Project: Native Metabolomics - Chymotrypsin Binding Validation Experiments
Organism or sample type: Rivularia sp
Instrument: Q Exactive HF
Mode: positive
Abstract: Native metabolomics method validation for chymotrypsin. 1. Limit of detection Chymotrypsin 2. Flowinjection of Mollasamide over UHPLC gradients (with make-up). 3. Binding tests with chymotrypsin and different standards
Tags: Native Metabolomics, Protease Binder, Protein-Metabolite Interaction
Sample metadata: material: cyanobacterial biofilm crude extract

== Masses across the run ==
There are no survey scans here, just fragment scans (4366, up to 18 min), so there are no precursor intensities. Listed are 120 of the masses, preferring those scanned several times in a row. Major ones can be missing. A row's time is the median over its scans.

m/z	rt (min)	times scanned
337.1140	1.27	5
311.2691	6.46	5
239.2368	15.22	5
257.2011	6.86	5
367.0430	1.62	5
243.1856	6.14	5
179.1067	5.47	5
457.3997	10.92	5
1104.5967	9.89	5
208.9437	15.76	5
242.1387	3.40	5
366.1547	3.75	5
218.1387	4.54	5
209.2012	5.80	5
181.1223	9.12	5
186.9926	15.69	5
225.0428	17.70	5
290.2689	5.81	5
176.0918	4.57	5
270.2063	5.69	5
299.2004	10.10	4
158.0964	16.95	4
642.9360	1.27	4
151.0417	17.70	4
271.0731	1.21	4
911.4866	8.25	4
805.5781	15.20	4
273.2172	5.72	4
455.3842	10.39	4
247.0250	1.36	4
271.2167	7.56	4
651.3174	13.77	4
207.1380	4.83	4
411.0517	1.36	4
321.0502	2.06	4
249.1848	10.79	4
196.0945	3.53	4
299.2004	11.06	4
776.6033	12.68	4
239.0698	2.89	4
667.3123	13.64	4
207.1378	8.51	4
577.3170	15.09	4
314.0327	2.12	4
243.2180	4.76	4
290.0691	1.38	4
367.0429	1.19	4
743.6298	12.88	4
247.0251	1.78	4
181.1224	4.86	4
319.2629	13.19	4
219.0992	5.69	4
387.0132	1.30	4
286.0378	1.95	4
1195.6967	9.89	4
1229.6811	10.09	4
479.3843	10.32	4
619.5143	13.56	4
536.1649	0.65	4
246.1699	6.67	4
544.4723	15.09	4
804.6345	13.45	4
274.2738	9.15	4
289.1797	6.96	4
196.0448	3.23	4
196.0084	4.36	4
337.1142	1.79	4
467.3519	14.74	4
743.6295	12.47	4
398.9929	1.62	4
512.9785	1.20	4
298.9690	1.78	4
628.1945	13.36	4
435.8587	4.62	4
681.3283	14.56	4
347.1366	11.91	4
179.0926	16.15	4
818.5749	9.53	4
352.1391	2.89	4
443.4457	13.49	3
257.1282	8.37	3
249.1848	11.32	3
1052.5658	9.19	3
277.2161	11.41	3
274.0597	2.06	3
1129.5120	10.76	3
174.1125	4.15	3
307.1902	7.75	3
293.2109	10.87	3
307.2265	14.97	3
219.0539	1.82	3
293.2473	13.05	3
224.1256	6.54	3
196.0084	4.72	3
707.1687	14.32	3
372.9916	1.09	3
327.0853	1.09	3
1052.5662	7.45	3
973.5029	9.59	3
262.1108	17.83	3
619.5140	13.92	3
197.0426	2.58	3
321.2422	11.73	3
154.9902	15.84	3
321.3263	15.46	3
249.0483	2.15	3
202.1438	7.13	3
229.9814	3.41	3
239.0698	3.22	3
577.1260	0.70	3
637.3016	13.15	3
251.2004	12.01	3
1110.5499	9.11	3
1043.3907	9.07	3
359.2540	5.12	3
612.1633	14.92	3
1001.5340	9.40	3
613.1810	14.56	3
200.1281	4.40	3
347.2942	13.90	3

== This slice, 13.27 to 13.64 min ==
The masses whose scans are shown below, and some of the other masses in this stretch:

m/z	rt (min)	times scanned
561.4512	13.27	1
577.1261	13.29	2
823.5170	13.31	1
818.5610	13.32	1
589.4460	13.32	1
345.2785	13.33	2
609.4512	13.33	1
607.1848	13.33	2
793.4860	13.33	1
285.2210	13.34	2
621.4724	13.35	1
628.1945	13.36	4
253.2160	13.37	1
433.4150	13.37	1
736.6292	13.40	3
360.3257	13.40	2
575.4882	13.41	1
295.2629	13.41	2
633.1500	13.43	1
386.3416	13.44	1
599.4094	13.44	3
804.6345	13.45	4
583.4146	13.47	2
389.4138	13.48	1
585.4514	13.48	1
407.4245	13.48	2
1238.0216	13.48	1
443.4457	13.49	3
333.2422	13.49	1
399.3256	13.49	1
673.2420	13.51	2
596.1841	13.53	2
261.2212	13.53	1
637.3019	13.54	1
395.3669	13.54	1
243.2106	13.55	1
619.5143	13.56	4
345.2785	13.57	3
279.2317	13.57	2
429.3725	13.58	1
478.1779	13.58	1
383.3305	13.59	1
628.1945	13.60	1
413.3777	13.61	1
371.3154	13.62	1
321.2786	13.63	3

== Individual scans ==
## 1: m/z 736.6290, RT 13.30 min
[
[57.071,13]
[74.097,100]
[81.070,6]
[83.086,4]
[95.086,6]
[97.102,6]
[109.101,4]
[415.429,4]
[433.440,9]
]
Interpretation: Small ions: 97.102 C7H13+, 95.086 C7H11+, 81.070 C6H9+, 74.097 C4H12N+.

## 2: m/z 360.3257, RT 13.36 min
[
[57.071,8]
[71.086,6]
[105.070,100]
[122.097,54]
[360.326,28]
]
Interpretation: Ion C24H42NO+, likely [M+H]+ of C24H41NO; structure open. (p = 0.99). Likely class: Fatty Acyls.
Assigned peaks: 360.326 = C24H42NO+ precursor; 122.097 = C8H12N+; 105.070 = C8H9+; 71.086 = C5H11+; 57.071 = C4H9+

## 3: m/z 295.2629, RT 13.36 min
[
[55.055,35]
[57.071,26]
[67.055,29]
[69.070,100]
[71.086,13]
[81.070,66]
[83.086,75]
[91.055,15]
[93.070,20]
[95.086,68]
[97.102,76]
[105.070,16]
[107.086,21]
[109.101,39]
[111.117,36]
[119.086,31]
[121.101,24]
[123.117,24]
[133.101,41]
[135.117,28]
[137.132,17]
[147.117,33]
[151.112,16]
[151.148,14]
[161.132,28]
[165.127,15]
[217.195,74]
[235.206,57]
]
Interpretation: The ion is C19H35O2+. (p = 1.00). Likely class: Fatty Acyls.
Assigned peaks: 235.206 = C16H27O+ loss of C3H8O; 217.195 = C16H25+; 165.127 = C11H17O+ loss of C8H18O; 161.132 = C12H17+; 151.148 = C11H19+ loss of C8H16O2; 151.112 = C10H15O+ loss of C9H20O; 147.117 = C11H15+; 137.132 = C10H17+ loss of C9H18O2; 135.117 = C10H15+ loss of C9H20O2; 133.101 = C10H13+; 123.117 = C9H15+ loss of C10H20O2; 121.101 = C9H13+ loss of C10H22O2; 119.086 = C9H11+; 111.117 = C8H15+ loss of C11H20O2; 109.101 = C8H13+ loss of C11H22O2; 107.086 = C8H11+ loss of C11H24O2; 105.070 = C8H9+; 97.102 = C7H13+ loss of C12H22O2; 95.086 = C7H11+; 93.070 = C7H9+; 91.055 = C7H7+; 83.086 = C6H11+; 81.070 = C6H9+; 71.086 = C5H11+; 69.070 = C5H9+; 67.055 = C5H7+; 57.071 = C4H9+; 55.055 = C4H7+

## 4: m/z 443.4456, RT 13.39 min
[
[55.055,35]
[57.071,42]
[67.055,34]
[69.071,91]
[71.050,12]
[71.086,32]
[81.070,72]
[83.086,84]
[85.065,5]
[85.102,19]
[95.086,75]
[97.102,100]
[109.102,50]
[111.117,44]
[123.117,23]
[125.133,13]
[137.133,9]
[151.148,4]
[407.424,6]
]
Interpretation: Ion C28H59O3+, likely [M+H]+ of C28H58O3; structure open. (p = 0.99). Likely class: Fatty Acyls.
Assigned peaks: 151.148 = C11H19+; 137.133 = C10H17+; 125.133 = C9H17+; 123.117 = C9H15+; 111.117 = C8H15+; 109.102 = C8H13+; 97.102 = C7H13+; 95.086 = C7H11+; 85.102 = C6H13+; 85.065 = C5H9O+; 83.086 = C6H11+; 81.070 = C6H9+; 71.086 = C5H11+; 71.050 = C4H7O+; 69.071 = C5H9+; 67.055 = C5H7+; 57.071 = C4H9+; 55.055 = C4H7+

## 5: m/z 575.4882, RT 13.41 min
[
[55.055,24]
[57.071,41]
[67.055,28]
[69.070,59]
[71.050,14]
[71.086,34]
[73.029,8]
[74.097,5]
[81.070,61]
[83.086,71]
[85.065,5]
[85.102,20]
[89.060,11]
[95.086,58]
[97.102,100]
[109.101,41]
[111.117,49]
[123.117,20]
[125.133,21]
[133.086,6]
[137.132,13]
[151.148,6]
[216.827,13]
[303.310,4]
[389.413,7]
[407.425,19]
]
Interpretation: Formula candidates: C33H67O7+, score 0.74. Top candidate: [M+H]+ of C33H66O7. Under C33H67O7+: fragment formulas: 407.425 C28H55O+, 151.148 C11H19+, 137.132 C10H17+, 125.133 C9H17+, 123.117 C9H15+, 111.117 C8H15+, 109.101 C8H13+, 97.102 C7H13+, 95.086 C7H11+, 85.102 C6H13+, 85.065 C5H9O+, 83.086 C6H11+, 81.070 C6H9+, 73.029 C3H5O2+, 71.086 C5H11+, 71.050 C4H7O+, 69.070 C5H9+, 67.055 C5H7+, 57.071 C4H9+, 55.055 C4H7+.

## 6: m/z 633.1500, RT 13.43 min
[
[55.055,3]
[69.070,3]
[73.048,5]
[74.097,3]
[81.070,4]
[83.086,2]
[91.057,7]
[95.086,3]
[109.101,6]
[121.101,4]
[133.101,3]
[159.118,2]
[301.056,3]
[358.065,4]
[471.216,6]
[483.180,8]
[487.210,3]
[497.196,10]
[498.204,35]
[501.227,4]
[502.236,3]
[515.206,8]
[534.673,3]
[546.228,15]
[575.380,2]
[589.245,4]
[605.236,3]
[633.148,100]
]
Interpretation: Small ions: 133.101 C10H13+, 121.101 C9H13+, 109.101 C8H13+, 95.086 C7H11+, 83.086 C6H11+, 81.070 C6H9+, 74.097 C4H12N+, 69.070 C5H9+, 55.055 C4H7+.

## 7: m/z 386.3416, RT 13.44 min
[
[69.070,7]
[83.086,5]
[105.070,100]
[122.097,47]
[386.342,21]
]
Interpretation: Tentatively the lipid FA 18:1 amide of phenethylamine (C26H43NO, [M+H]+). (p = 0.53).
Assigned peaks: 386.342 = C26H44NO+ precursor; 122.097 = C8H12N+; 105.070 = C8H9+; 83.086 = C6H11+; 69.070 = C5H9+

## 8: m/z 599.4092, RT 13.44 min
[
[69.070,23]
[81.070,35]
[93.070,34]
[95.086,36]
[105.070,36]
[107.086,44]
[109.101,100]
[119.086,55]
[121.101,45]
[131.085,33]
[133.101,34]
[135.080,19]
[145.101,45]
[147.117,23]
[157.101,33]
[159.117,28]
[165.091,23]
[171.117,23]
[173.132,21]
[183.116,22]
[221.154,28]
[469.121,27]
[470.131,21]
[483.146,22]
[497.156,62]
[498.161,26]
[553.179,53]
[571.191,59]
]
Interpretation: The ion is C40H55O4+. (p = 0.97). Likely class: Prenol lipids.
Assigned peaks: 221.154 = C14H21O2+; 183.116 = C14H15+; 171.117 = C13H15+; 165.091 = C10H13O2+; 159.117 = C12H15+; 157.101 = C12H13+; 147.117 = C11H15+; 145.101 = C11H13+; 135.080 = C9H11O+; 133.101 = C10H13+; 131.085 = C10H11+; 121.101 = C9H13+; 119.086 = C9H11+; 109.101 = C8H13+; 107.086 = C8H11+; 105.070 = C8H9+; 95.086 = C7H11+; 93.070 = C7H9+; 81.070 = C6H9+; 69.070 = C5H9+

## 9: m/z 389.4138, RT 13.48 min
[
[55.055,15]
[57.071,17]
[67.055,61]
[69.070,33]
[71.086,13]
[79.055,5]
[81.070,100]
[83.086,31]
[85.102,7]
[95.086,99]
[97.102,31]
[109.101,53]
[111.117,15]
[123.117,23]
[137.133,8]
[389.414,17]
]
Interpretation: Best ion formula, uncertain: C28H53+. (p = 0.65).
Assigned peaks: 389.414 = C28H53+ precursor; 137.133 = C10H17+; 123.117 = C9H15+; 111.117 = C8H15+; 109.101 = C8H13+; 97.102 = C7H13+; 95.086 = C7H11+; 85.102 = C6H13+; 83.086 = C6H11+; 81.070 = C6H9+; 79.055 = C6H7+; 71.086 = C5H11+; 69.070 = C5H9+; 67.055 = C5H7+; 57.071 = C4H9+; 55.055 = C4H7+

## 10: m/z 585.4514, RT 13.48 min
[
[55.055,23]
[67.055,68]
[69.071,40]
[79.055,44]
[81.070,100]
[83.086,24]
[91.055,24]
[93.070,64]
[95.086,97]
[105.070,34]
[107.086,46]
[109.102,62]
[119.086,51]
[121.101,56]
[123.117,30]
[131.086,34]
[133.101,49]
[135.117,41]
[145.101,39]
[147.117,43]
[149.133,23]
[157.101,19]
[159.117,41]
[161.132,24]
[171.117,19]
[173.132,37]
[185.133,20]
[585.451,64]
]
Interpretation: Best ion formula, uncertain: C37H61O5+.
Assigned peaks: 585.451 = C37H61O5+ precursor; 185.133 = C14H17+; 173.132 = C13H17+; 171.117 = C13H15+; 161.132 = C12H17+; 159.117 = C12H15+; 157.101 = C12H13+; 149.133 = C11H17+; 147.117 = C11H15+; 145.101 = C11H13+; 135.117 = C10H15+; 133.101 = C10H13+; 131.086 = C10H11+; 123.117 = C9H15+; 121.101 = C9H13+; 119.086 = C9H11+; 109.102 = C8H13+; 107.086 = C8H11+; 105.070 = C8H9+; 95.086 = C7H11+; 93.070 = C7H9+; 91.055 = C7H7+; 83.086 = C6H11+; 81.070 = C6H9+; 79.055 = C6H7+; 69.071 = C5H9+; 67.055 = C5H7+; 55.055 = C4H7+

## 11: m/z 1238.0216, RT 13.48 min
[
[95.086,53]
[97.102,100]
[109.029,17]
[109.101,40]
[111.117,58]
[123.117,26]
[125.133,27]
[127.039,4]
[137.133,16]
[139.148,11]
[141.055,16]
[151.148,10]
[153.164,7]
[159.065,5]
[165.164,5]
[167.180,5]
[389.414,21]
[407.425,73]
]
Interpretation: Small ions: 165.164 C12H21+, 159.065 C7H11O4+, 153.164 C11H21+, 151.148 C11H19+, 141.055 C7H9O3+, 139.148 C10H19+, 137.133 C10H17+, 125.133 C9H17+, 123.117 C9H15+, 111.117 C8H15+, 109.101 C8H13+, 109.029 C6H5O2+, 97.102 C7H13+, 95.086 C7H11+.

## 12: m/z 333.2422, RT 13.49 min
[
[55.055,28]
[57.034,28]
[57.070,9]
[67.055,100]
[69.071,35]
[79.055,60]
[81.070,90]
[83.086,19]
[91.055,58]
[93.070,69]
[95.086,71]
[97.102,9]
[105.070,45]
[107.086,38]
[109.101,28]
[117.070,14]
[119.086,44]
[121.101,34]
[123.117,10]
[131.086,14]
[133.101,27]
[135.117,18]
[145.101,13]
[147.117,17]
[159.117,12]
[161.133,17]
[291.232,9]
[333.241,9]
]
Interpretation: The ion is C21H33O3+. (p = 1.00).
Assigned peaks: 333.241 = C21H33O3+ precursor; 291.232 = C19H31O2+ loss of C2H2O; 161.133 = C12H17+ loss of C9H16O3; 159.117 = C12H15+ loss of C9H18O3; 147.117 = C11H15+ loss of C10H18O3; 145.101 = C11H13+ loss of C10H20O3; 135.117 = C10H15+ loss of C11H18O3; 133.101 = C10H13+; 131.086 = C10H11+; 123.117 = C9H15+; 121.101 = C9H13+; 119.086 = C9H11+; 117.070 = C9H9+; 109.101 = C8H13+; 107.086 = C8H11+; 105.070 = C8H9+; 97.102 = C7H13+; 95.086 = C7H11+; 93.070 = C7H9+; 91.055 = C7H7+; 83.086 = C6H11+; 81.070 = C6H9+; 79.055 = C6H7+; 69.071 = C5H9+; 67.055 = C5H7+; 57.070 = C4H9+; 57.034 = C3H5O+; 55.055 = C4H7+

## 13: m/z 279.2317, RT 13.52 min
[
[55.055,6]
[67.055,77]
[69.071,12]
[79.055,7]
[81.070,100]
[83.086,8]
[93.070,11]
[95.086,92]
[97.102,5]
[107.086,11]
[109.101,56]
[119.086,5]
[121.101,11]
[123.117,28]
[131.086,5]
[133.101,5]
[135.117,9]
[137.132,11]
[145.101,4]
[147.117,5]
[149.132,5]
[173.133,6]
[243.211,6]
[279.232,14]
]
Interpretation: The ion is C18H31O2+. (p = 1.00). Likely class: Fatty Acyls.
Assigned peaks: 279.232 = C18H31O2+ precursor; 243.211 = C18H27+ loss of 2 H2O; 149.132 = C11H17+ loss of C7H14O2; 147.117 = C11H15+ loss of C7H16O2; 145.101 = C11H13+; 137.132 = C10H17+ loss of C8H14O2; 135.117 = C10H15+ loss of C8H16O2; 133.101 = C10H13+ loss of C8H18O2; 131.086 = C10H11+; 123.117 = C9H15+ loss of C9H16O2; 121.101 = C9H13+ loss of C9H18O2; 119.086 = C9H11+ loss of C9H20O2; 109.101 = C8H13+ loss of C10H18O2; 107.086 = C8H11+ loss of C10H20O2; 97.102 = C7H13+ loss of C11H18O2; 95.086 = C7H11+ loss of C11H20O2; 93.070 = C7H9+ loss of C11H22O2; 83.086 = C6H11+ loss of C12H20O2; 81.070 = C6H9+ loss of C12H22O2; 79.055 = C6H7+; 69.071 = C5H9+; 67.055 = C5H7+; 55.055 = C4H7+

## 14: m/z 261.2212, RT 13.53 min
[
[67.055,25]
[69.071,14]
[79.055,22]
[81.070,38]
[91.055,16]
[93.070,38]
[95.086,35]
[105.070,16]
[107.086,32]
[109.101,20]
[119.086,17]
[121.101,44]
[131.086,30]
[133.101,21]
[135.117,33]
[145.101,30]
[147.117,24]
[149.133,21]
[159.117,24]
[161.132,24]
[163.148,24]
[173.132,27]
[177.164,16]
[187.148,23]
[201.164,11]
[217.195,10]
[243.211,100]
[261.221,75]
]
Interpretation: Tentatively the lipid FA 18:3 (C18H30O2, [M+H-H2O]+). (p = 0.54).
Assigned peaks: 261.221 = C18H29O+ precursor; 243.211 = C18H27+ loss of H2O; 217.195 = C16H25+ loss of C2H4O; 201.164 = C15H21+ loss of C3H8O; 187.148 = C14H19+ loss of C4H10O; 177.164 = C13H21+ loss of C5H8O; 173.132 = C13H17+ loss of C5H12O; 163.148 = C12H19+ loss of C6H10O; 161.132 = C12H17+ loss of C6H12O; 159.117 = C12H15+ loss of C6H14O; 149.133 = C11H17+ loss of C7H12O; 147.117 = C11H15+ loss of C7H14O; 145.101 = C11H13+ loss of C7H16O; 135.117 = C10H15+ loss of C8H14O; 133.101 = C10H13+ loss of C8H16O; 131.086 = C10H11+ loss of C8H18O; 121.101 = C9H13+ loss of C9H16O; 119.086 = C9H11+ loss of C9H18O; 109.101 = C8H13+ loss of C10H16O; 107.086 = C8H11+ loss of C10H18O; 105.070 = C8H9+ loss of C10H20O; 95.086 = C7H11+ loss of C11H18O; 93.070 = C7H9+ loss of C11H20O; 91.055 = C7H7+ loss of C11H22O; 81.070 = C6H9+ loss of C12H20O; 79.055 = C6H7+ loss of C12H22O; 69.071 = C5H9+ loss of C13H20O; 67.055 = C5H7+ loss of C13H22O

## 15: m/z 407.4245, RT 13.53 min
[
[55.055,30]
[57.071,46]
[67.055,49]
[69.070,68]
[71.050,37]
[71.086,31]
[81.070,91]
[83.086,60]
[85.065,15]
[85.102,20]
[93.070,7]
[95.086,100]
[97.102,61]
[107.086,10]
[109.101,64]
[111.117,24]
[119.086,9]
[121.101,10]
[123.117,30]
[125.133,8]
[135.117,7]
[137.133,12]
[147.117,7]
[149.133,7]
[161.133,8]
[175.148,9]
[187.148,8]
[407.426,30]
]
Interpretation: Appears at about the same time as scan 4, and together they fit one molecule, C28H58O3, as [M+H]+ there and [M+H-2H2O]+ here. That would make the ion C28H55O+.
Possible structures for C28H54O [M+H]+ (probability): octacosa-19,22-dien-10-ol, CCCCCC=CCC=CCCCCCCCCC(O)CCCCCCCCC (9%); octacosa-19,22-dien-11-ol, CCCCCC=CCC=CCCCCCCCC(O)CCCCCCCCCC (5%); CCCCCCCCC=CCCCCCCCCCCCCCCCCC(C)=O (in silico) (3%); something else (83%)
Assigned peaks: 407.426 = C28H55O+ precursor; 149.133 = C11H17+; 137.133 = C10H17+; 135.117 = C10H15+; 125.133 = C9H17+; 123.117 = C9H15+; 121.101 = C9H13+; 111.117 = C8H15+; 109.101 = C8H13+; 107.086 = C8H11+; 97.102 = C7H13+; 95.086 = C7H11+; 93.070 = C7H9+; 85.102 = C6H13+; 85.065 = C5H9O+; 83.086 = C6H11+; 81.070 = C6H9+; 71.086 = C5H11+; 71.050 = C4H7O+; 69.070 = C5H9+; 67.055 = C5H7+; 57.071 = C4H9+; 55.055 = C4H7+

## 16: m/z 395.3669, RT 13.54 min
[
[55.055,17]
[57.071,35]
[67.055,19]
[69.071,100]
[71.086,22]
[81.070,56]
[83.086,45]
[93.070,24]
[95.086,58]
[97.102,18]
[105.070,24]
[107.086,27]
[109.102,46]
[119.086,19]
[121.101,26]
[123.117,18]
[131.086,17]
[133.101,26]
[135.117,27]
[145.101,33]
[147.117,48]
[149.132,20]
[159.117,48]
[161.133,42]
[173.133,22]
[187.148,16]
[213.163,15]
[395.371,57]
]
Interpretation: Formula candidates: C29H47+, score 0.79. Under C29H47+: assigned product ions: 187.148 C14H19+, 173.133 C13H17+, 161.133 C12H17+, 159.117 C12H15+, 149.132 C11H17+, 147.117 C11H15+, 145.101 C11H13+, 135.117 C10H15+, 133.101 C10H13+, 131.086 C10H11+, 123.117 C9H15+, 121.101 C9H13+, 119.086 C9H11+, 109.102 C8H13+, 107.086 C8H11+, 105.070 C8H9+, 97.102 C7H13+, 95.086 C7H11+, 93.070 C7H9+, 83.086 C6H11+, 81.070 C6H9+, 71.086 C5H11+, 69.071 C5H9+, 67.055 C5H7+, 57.071 C4H9+, 55.055 C4H7+.

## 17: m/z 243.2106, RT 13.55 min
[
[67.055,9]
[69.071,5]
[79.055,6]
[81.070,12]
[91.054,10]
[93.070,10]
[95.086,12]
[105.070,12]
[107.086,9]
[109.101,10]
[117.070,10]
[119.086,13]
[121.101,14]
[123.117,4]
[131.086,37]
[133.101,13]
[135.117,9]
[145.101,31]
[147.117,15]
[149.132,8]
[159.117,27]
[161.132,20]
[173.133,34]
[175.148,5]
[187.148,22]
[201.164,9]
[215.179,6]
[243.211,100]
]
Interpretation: Comes out with scan 14, and the two masses fit one molecule, C18H30O2, as [M+H-H2O]+ there and [M+H-2H2O]+ here. That would make the ion C18H27+.
Possible structures for C18H28O [M+H-H2O]+ (probability): CCC=CCC=CCC=CC=CC(O)CC=CCC (in silico) (4%); CCC=CCC=CC=CC(O)CC=CCC=CCC (in silico) (3%); CCC=CCC=CCC=CCC=CC=CC(O)CC (in silico) (3%); something else (90%)
Assigned peaks: 243.211 = C18H27+ precursor; 201.164 = C15H21+ loss of C3H6; 187.148 = C14H19+ loss of C4H8; 175.148 = C13H19+ loss of C5H8; 173.133 = C13H17+ loss of C5H10; 161.132 = C12H17+ loss of C6H10; 159.117 = C12H15+ loss of C6H12; 149.132 = C11H17+ loss of C7H10; 147.117 = C11H15+ loss of C7H12; 145.101 = C11H13+ loss of C7H14; 135.117 = C10H15+ loss of C8H12; 133.101 = C10H13+ loss of C8H14; 131.086 = C10H11+ loss of C8H16; 123.117 = C9H15+ loss of C9H12; 121.101 = C9H13+ loss of C9H14; 119.086 = C9H11+ loss of C9H16; 117.070 = C9H9+ loss of C9H18; 109.101 = C8H13+ loss of C10H14; 107.086 = C8H11+ loss of C10H16; 105.070 = C8H9+ loss of C10H18; 95.086 = C7H11+ loss of C11H16; 93.070 = C7H9+ loss of C11H18; 91.054 = C7H7+ loss of C11H20; 81.070 = C6H9+ loss of C12H18; 79.055 = C6H7+ loss of C12H20; 69.071 = C5H9+ loss of C13H18; 67.055 = C5H7+ loss of C13H20

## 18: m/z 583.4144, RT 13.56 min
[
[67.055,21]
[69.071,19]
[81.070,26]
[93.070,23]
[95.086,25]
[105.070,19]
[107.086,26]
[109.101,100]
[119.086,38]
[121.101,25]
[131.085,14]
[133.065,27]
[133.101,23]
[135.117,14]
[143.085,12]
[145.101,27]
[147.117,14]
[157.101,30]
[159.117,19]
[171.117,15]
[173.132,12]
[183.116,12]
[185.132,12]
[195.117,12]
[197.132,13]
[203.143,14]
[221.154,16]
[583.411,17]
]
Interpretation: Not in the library, but it fragments like Astaxanthin (CC(C=CC=C(C)C=CC1C(C)C(=O)C(=O)CC1(C)C)=CC=CC=C(C)C=CC=C(C)C=CC1C(C)C(=O)C(=O)CC1(C)C) offset by -13.9793 = +H2 -O. Likely C40H54O3, observed as [M+H]+. Suggests a carbonyl reduced to CH2. The formula is firmer than the structure.
Assigned peaks: 583.411 = C40H55O3+ precursor; 197.132 = C15H17+; 195.117 = C15H15+; 185.132 = C14H17+; 173.132 = C13H17+; 171.117 = C13H15+; 159.117 = C12H15+; 157.101 = C12H13+; 147.117 = C11H15+; 145.101 = C11H13+; 143.085 = C11H11+; 135.117 = C10H15+; 133.101 = C10H13+; 133.065 = C9H9O+; 131.085 = C10H11+; 121.101 = C9H13+; 119.086 = C9H11+; 109.101 = C8H13+; 107.086 = C8H11+; 105.070 = C8H9+; 95.086 = C7H11+; 93.070 = C7H9+; 81.070 = C6H9+; 69.071 = C5H9+; 67.055 = C5H7+

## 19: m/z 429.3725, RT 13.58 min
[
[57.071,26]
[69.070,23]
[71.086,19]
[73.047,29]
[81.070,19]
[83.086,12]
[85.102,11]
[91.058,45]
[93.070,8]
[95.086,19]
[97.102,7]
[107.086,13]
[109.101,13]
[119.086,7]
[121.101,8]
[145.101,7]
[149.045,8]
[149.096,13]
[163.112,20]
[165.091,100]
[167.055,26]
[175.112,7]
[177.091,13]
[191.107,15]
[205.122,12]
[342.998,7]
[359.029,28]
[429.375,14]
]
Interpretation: Best ion formula, uncertain: C29H49O2+. (p = 0.58).
Possible structures (probability): Cc1c(C)c2c(c(C)c1O)C=CC(C)(CCCC(C)CCCC(C)CCCC(C)C)O2 as [M+H]+ (14%); Cc1c(C)c2c(c(C)c1O)CCC(C)(CCCC(C)CCCC(C)CCCC(C)(C)O)O2 as [M+H-H2O]+ (9%); something else (77%)
Assigned peaks: 429.375 = C29H49O2+ precursor; 205.122 = C13H17O2+; 191.107 = C12H15O2+; 177.091 = C11H13O2+; 175.112 = C12H15O+; 165.091 = C10H13O2+; 163.112 = C11H15O+; 149.096 = C10H13O+; 145.101 = C11H13+; 121.101 = C9H13+; 119.086 = C9H11+; 109.101 = C8H13+; 107.086 = C8H11+; 97.102 = C7H13+; 95.086 = C7H11+; 93.070 = C7H9+; 85.102 = C6H13+; 83.086 = C6H11+; 81.070 = C6H9+; 71.086 = C5H11+; 69.070 = C5H9+; 57.071 = C4H9+

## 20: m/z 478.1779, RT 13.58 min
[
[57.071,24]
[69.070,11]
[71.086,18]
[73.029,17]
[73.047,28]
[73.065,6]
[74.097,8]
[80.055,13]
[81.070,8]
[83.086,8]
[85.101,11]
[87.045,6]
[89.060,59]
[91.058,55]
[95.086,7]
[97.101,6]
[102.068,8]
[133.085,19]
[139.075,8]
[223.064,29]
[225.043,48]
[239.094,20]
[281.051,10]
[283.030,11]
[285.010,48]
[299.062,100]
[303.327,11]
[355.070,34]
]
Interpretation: Small ions: 95.086 C7H11+, 89.060 C4H9O2+, 87.045 C4H7O2+, 85.101 C6H13+, 83.086 C6H11+, 81.070 C6H9+, 74.097 C4H12N+, 73.065 C4H9O+, 73.029 C3H5O2+, 71.086 C5H11+, 69.070 C5H9+.

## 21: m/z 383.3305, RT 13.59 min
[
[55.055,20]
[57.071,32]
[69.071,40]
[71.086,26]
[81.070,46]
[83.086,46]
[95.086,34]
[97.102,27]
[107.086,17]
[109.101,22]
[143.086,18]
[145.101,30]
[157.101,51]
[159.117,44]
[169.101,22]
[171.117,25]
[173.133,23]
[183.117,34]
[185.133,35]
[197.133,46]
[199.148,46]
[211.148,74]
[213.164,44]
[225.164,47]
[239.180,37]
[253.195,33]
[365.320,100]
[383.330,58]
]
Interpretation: The ion is C27H43O+. (p = 1.00). Likely class: Steroids and steroid derivatives.
Possible structures (probability): CC(C)CCCC(C)C1CC=C2C3=C(CCC21C)C1(C)CCC(O)CC1=CC3 as [M+H]+ (8%); CC(C)CCCC(C)C1CCC2C3C(O)C=C4CC(O)CCC4(C)C3CC(O)C12C as [M+H-2H2O]+ (6%); something else (86%)
Assigned peaks: 383.330 = C27H43O+ precursor; 365.320 = C27H41+ loss of H2O; 253.195 = C19H25+ loss of C8H18O; 239.180 = C18H23+ loss of C9H20O; 225.164 = C17H21+ loss of C10H22O; 213.164 = C16H21+ loss of C11H22O; 211.148 = C16H19+ loss of C11H24O; 199.148 = C15H19+ loss of C12H24O; 197.133 = C15H17+ loss of C12H26O; 185.133 = C14H17+ loss of C13H26O; 183.117 = C14H15+; 173.133 = C13H17+; 171.117 = C13H15+; 169.101 = C13H13+; 159.117 = C12H15+; 157.101 = C12H13+; 145.101 = C11H13+; 143.086 = C11H11+; 109.101 = C8H13+; 107.086 = C8H11+; 97.102 = C7H13+; 95.086 = C7H11+; 83.086 = C6H11+; 81.070 = C6H9+; 71.086 = C5H11+; 69.071 = C5H9+; 57.071 = C4H9+; 55.055 = C4H7+

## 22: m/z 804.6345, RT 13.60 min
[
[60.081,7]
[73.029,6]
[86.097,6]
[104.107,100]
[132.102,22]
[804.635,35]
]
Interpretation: Best ion formula, uncertain: C48H86NO8+.
Assigned peaks: 804.635 = C48H86NO8+ precursor; 132.102 = C6H14NO2+; 104.107 = C5H14NO+; 86.097 = C5H12N+; 73.029 = C3H5O2+; 60.081 = C3H10N+

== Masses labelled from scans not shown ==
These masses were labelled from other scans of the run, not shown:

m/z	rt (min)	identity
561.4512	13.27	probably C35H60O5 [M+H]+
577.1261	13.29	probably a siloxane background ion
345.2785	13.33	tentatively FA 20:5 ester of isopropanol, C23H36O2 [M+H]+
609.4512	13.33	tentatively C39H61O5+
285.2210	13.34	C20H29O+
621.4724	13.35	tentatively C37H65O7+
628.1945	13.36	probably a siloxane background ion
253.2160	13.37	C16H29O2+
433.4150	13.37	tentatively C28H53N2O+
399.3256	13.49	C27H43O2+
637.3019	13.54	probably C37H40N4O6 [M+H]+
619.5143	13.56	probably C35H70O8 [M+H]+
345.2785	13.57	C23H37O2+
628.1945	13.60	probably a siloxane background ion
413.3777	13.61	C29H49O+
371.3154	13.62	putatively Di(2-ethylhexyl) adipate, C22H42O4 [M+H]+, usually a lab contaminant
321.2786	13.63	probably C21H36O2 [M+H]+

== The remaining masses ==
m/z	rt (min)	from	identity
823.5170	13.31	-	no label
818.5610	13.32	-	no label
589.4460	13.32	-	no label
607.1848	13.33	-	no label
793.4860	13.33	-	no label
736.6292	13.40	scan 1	no label
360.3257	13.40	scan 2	probably C24H41NO [M+H]+
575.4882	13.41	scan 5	no label
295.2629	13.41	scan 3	C19H35O2+
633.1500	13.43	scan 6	no label
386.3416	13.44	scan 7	tentatively FA 18:1 amide of phenethylamine, C26H43NO [M+H]+
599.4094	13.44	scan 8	C40H55O4+
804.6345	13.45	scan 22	tentatively C48H86NO8+
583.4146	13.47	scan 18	probably C40H54O3 [M+H]+
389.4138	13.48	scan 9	tentatively C28H53+
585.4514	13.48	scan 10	tentatively C37H61O5+
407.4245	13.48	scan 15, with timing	probably [M+H-2H2O]+ of the molecule that gives 443.4457 (C28H58O3)
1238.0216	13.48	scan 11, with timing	probably [2M+H]+ of the molecule that gives 619.5143 (C35H70O8)
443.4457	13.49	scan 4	probably C28H58O3 [M+H]+
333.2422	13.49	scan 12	C21H33O3+
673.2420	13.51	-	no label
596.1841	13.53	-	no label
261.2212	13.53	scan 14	tentatively FA 18:3, C18H30O2 [M+H-H2O]+
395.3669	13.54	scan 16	no label
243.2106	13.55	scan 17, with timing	probably [M+H-2H2O]+ of the molecule that gives 261.2212 (tentatively FA 18:3)
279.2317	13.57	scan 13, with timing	probably [M+H]+ of the molecule that gives 261.2212 (tentatively FA 18:3)
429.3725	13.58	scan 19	tentatively C29H49O2+
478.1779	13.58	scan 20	no label
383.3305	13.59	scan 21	C27H43O+

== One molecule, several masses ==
- At 13.49 min, 2 masses probably come from one molecule, C28H58O3: 443.4457 [M+H]+ and 407.4245 [M+H-2H2O]+.
- At 13.53 min, 3 masses probably come from one molecule, tentatively FA 18:3 (C18H30O2): 261.2212 [M+H-H2O]+, 279.2317 [M+H]+ and 243.2106 [M+H-2H2O]+.
- At 13.56 min, 2 masses probably come from one molecule, C35H70O8: 619.5143 [M+H]+ and 1238.0216 [2M+H]+.